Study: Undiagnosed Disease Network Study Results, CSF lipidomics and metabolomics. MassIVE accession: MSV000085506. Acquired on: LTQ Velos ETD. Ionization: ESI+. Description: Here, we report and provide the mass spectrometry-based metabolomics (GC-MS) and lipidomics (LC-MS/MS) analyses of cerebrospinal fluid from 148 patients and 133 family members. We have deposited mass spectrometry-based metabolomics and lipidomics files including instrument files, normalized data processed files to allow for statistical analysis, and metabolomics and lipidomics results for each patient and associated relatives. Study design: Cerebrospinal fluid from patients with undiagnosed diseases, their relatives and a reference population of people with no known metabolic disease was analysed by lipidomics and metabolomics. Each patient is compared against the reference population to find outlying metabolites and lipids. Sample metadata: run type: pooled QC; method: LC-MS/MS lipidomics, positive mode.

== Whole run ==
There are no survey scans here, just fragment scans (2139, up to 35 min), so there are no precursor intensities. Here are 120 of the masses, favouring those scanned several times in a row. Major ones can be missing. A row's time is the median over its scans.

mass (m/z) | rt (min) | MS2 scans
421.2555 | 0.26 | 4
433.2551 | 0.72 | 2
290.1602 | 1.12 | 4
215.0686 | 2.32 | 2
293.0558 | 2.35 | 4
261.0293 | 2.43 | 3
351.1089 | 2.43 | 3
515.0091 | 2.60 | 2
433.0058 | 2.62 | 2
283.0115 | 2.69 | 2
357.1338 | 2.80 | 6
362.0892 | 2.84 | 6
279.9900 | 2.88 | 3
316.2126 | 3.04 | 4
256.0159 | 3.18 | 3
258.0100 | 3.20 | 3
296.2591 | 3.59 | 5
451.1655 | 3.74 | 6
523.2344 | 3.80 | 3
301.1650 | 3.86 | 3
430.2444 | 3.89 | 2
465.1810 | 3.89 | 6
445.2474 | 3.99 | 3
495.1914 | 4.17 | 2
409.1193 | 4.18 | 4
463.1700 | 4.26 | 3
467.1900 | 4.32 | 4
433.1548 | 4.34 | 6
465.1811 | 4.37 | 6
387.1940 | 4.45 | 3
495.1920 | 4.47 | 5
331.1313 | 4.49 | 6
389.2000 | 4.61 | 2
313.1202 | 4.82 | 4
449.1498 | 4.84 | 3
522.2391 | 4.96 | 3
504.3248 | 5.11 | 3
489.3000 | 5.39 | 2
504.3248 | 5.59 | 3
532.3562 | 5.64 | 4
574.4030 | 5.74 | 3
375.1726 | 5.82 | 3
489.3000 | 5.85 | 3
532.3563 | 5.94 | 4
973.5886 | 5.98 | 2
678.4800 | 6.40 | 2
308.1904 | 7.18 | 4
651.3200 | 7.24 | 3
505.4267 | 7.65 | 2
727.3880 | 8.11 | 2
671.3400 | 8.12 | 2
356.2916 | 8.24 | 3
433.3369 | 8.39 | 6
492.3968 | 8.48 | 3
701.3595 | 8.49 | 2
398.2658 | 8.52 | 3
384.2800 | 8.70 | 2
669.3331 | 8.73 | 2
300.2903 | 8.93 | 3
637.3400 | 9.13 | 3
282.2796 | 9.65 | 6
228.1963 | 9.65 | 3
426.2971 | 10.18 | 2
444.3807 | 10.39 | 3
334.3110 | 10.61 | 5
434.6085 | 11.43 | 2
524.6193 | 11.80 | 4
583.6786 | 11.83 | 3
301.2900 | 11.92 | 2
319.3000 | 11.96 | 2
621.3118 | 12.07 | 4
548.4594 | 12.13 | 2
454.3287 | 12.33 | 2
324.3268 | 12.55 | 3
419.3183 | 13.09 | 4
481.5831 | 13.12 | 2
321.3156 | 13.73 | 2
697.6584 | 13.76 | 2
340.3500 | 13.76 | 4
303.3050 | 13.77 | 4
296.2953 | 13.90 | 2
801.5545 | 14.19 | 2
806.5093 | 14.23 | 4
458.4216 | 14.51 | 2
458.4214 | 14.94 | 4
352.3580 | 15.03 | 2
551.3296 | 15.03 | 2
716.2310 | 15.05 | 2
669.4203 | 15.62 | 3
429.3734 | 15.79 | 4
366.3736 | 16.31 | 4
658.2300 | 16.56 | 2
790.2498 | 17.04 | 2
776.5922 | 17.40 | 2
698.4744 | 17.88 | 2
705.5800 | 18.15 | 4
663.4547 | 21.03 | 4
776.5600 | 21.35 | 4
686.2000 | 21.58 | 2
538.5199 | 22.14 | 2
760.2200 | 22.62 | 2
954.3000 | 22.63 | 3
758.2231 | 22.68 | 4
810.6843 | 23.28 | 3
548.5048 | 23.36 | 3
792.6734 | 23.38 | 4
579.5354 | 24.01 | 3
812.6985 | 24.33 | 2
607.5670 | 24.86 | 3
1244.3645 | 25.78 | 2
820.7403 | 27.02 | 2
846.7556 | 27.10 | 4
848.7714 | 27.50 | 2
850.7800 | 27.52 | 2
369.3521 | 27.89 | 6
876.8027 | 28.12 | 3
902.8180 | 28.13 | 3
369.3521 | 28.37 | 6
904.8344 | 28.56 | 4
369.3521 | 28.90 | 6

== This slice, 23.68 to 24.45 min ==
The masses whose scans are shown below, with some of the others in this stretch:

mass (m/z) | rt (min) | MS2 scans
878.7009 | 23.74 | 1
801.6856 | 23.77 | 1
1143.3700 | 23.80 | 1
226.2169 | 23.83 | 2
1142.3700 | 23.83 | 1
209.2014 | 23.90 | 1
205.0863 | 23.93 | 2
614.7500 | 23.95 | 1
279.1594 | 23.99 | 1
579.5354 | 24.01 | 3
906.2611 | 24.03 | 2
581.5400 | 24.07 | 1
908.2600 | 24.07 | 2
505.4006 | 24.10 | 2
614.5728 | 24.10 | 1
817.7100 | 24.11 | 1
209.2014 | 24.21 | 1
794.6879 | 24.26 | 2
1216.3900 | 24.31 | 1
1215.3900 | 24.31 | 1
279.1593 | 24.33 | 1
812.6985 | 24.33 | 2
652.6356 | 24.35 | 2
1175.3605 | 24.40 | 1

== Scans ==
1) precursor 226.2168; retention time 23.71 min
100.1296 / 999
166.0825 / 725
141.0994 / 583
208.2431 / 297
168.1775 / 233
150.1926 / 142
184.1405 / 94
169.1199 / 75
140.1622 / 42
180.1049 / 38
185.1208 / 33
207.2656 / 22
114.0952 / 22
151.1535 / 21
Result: Best ion formula, uncertain: C14H28NO+. This scan alone may not settle the call. Some main peaks are unassigned, so the spectrum may be mixed.

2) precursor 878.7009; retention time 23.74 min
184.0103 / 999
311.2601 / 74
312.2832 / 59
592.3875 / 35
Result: Best ion formula, uncertain: C52H97NO7P+. This scan alone may not settle the call. Some main peaks are unassigned, so the spectrum may be mixed.

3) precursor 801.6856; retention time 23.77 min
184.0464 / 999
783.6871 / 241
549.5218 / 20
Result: Best ion formula, uncertain: C46H94N2O6P+.

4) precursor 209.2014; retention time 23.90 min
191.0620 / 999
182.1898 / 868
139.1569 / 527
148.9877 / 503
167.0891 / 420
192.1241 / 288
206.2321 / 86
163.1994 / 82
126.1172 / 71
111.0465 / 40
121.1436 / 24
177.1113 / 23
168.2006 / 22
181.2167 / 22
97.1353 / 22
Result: Composition C13H25N2+; not identified further. This scan alone may not settle the call.

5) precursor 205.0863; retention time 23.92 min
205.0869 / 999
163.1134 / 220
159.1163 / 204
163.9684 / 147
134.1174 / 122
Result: Composition C12H13O3+; not identified further. This scan alone may not settle the call.

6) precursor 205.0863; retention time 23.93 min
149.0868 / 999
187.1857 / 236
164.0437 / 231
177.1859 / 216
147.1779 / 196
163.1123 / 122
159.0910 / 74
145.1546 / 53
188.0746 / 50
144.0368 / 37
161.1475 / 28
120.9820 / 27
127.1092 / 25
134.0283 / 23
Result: Composition C12H13O3+; not identified further. This scan alone may not settle the call. Some main peaks are unassigned, so the spectrum may be mixed.

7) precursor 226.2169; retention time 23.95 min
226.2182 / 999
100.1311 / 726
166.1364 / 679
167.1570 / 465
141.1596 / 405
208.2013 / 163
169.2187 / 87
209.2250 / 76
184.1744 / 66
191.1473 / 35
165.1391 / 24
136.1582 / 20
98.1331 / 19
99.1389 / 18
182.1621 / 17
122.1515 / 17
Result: Best ion formula, uncertain: C14H28NO+. This scan alone may not settle the call.

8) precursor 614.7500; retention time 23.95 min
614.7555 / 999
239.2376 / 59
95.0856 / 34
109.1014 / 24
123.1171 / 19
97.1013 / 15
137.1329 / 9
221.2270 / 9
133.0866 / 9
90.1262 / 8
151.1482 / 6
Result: Low-mass fragments fit 151.1482 C11H19+, 137.1329 C10H17+, 133.0866 C6H13O3+, 123.1171 C9H15+, 109.1014 C8H13+, 97.1013 C7H13+, 95.0856 C7H11+. Possible markers: 133.0866 (polyethylene glycol unit).

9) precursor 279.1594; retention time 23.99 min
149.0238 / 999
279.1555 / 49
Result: Likely formula C16H22O4 ([M+H]+, ion C16H23O4+). (p = 0.80). Likely class: Benzene and substituted derivatives.
Assigned peaks:
149.0238 C8H5O3+
Structure candidates for C16H22O4 [M+H]+, most likely first:
Octyl hydrogen phthalate, CCCCCCCCOC(=O)c1ccccc1C(=O)O (0.26)
Dibutyl phthalate, CCCCOC(=O)c1ccccc1C(=O)OCCCC (0.07)
Diisobutyl phthalate, CC(C)COC(=O)c1ccccc1C(=O)OCC(C)C (0.07)
other (0.60)

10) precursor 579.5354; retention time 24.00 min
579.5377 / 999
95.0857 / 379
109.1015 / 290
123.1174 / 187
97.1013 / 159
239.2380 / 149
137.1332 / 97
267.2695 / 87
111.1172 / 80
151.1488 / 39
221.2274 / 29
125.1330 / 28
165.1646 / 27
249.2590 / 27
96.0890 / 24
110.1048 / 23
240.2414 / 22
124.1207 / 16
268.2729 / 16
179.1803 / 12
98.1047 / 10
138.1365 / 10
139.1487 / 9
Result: Best ion formula, uncertain: C37H71O4+.
Assigned peaks:
579.5377 C37H71O4+ (precursor)
267.2695 C18H35O+
249.2590 C18H33+
239.2380 C16H31O+
221.2274 C16H29+
165.1646 C12H21+
151.1488 C11H19+
137.1332 C10H17+
125.1330 C9H17+
123.1174 C9H15+
111.1172 C8H15+
109.1015 C8H13+
97.1013 C7H13+
95.0857 C7H11+

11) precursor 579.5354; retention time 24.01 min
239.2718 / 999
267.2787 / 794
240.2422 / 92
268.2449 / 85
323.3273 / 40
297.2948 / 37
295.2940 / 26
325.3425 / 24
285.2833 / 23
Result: Composition C37H71O4+; not identified further. This scan alone may not settle the call.

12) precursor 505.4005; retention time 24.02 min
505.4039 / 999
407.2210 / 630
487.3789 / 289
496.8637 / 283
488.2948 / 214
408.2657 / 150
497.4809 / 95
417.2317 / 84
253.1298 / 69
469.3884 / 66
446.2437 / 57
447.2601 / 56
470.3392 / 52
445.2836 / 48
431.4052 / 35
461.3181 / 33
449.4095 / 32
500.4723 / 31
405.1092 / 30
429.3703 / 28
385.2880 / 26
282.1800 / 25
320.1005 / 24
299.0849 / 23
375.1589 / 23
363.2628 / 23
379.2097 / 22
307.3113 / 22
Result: Best ion formula, uncertain: C30H53N2O4+. This scan alone may not settle the call. Some main peaks are unassigned, so the spectrum may be mixed.

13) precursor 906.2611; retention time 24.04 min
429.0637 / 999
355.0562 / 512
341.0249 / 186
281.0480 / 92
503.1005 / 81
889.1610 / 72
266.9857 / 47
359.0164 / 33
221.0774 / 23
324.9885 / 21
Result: Reads as siloxane background ion. This scan alone may not settle the call. (p = 0.93)

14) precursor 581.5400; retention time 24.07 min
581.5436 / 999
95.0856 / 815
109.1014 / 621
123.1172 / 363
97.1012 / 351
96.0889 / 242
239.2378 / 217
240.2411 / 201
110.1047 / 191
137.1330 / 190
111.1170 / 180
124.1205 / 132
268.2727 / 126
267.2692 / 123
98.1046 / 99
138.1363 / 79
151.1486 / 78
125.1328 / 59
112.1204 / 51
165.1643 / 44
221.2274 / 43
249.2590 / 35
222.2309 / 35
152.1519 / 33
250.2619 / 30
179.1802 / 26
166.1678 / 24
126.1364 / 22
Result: Low-mass fragments fit 165.1643 C12H21+, 151.1486 C11H19+, 137.1330 C10H17+, 125.1328 C9H17+, 123.1172 C9H15+, 111.1170 C8H15+, 109.1014 C8H13+, 97.1012 C7H13+, 95.0856 C7H11+.

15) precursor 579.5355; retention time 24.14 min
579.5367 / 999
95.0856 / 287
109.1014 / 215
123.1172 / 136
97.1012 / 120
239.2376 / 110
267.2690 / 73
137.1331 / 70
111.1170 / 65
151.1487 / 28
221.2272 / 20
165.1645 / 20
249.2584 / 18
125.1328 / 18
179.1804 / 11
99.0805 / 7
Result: Composition C37H71O4+; not identified further. (p = 1.00). Likely class: Glycerolipids.
Assigned peaks:
579.5367 C37H71O4+ (precursor)
267.2690 C18H35O+
249.2584 C18H33+
239.2376 C16H31O+
221.2272 C16H29+
165.1645 C12H21+
151.1487 C11H19+
137.1331 C10H17+
125.1328 C9H17+
123.1172 C9H15+
111.1170 C8H15+
109.1014 C8H13+
97.1012 C7H13+
95.0856 C7H11+

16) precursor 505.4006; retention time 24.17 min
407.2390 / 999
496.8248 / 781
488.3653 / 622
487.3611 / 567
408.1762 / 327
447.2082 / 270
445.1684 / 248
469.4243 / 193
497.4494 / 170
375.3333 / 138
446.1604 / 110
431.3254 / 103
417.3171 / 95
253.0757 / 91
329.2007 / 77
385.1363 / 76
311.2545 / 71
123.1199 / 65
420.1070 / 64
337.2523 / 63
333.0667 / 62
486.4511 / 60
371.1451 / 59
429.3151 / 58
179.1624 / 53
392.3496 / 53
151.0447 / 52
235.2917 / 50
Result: Best ion formula, uncertain: C30H53N2O4+. This scan alone may not settle the call.

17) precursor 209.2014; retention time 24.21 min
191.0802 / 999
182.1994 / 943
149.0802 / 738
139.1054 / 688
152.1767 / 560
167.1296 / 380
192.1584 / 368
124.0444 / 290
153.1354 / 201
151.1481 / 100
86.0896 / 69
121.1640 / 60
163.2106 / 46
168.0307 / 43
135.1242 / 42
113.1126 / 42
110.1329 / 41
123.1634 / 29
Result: Composition C13H25N2+; not identified further. This scan alone may not settle the call.

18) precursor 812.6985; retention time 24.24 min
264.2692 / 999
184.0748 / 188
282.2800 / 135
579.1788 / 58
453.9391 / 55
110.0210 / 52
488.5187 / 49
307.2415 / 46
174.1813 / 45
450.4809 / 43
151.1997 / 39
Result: Fragments are those of a hexosylceramide. Mass fits HexCer 18:1;O2/24:0, C48H93NO8, as [M+H]+. Double-bond positions are not determined.
Assigned peaks:
488.5187 C34H66N+
282.2800 C18H36NO+
264.2692 C18H34N+

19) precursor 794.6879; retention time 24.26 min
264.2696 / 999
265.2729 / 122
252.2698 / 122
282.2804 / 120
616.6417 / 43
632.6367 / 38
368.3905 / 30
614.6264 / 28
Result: Likely formula C48H93NO8 ([M+H-H2O]+, ion C48H92NO7+). (p = 0.99). Likely class: Sphingolipids.
Assigned peaks:
616.6417 C42H82NO+
282.2804 C18H36NO+
264.2696 C18H34N+
252.2698 C17H34N+

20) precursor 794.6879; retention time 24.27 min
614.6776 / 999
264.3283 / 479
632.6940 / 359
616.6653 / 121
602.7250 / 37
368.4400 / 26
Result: Composition C48H92NO7+; not identified further. This scan alone may not settle the call.

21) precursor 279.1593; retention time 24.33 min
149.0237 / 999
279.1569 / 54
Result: Likely formula C16H22O4 ([M+H]+, ion C16H23O4+). (p = 0.80). Likely class: Benzene and substituted derivatives.
Assigned peaks:
279.1569 C16H23O4+ (precursor)
149.0237 C8H5O3+
Structure candidates for C16H22O4 [M+H]+, most likely first:
Octyl hydrogen phthalate, CCCCCCCCOC(=O)c1ccccc1C(=O)O (0.26)
Dibutyl phthalate, CCCCOC(=O)c1ccccc1C(=O)OCCCC (0.07)
Diisobutyl phthalate, CC(C)COC(=O)c1ccccc1C(=O)OCC(C)C (0.07)
other (0.60)

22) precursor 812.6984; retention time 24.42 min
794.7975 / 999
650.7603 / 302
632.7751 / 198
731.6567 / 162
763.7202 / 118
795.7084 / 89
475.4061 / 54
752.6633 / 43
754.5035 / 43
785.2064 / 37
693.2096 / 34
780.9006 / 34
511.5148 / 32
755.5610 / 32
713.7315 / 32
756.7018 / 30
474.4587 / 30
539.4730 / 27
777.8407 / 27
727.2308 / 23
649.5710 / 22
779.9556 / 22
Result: Best ion formula, uncertain: C48H94NO8+. Some main peaks are unassigned, so the spectrum may be mixed.

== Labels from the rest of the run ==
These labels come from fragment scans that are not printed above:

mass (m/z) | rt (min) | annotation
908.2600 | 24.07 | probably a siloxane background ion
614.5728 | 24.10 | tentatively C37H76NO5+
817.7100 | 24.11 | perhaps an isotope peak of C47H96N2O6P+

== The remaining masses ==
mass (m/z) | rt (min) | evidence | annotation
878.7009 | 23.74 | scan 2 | tentatively C52H97NO7P+ (the spectrum may be mixed)
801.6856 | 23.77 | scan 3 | tentatively C46H94N2O6P+
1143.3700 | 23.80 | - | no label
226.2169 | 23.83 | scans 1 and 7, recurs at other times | tentatively C14H28NO+ (the spectrum may be mixed) (perhaps background, or a peak's tail)
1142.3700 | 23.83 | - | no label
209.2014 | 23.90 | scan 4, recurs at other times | probably C13H25N2+ (perhaps background, or a peak's tail)
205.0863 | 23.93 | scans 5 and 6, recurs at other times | probably C12H13O3+ (perhaps background, or a peak's tail)
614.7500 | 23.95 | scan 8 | no label
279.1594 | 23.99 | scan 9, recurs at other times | probably C16H22O4 [M+H]+ (perhaps background, or a peak's tail)
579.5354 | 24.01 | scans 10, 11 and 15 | tentatively C37H71O4+
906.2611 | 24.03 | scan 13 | probably a siloxane background ion
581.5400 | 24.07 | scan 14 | no label
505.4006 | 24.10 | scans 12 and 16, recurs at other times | tentatively C30H53N2O4+ (the spectrum may be mixed) (perhaps background, or a peak's tail)
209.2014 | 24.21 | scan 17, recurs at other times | probably C13H25N2+ (perhaps background, or a peak's tail)
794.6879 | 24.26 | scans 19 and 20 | probably C48H93NO8 [M+H-H2O]+
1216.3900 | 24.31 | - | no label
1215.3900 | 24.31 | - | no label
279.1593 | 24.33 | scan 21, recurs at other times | probably C16H22O4 [M+H]+ (perhaps background, or a peak's tail)
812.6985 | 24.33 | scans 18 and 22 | HexCer 18:1;O2/24:0, C48H93NO8 [M+H]+
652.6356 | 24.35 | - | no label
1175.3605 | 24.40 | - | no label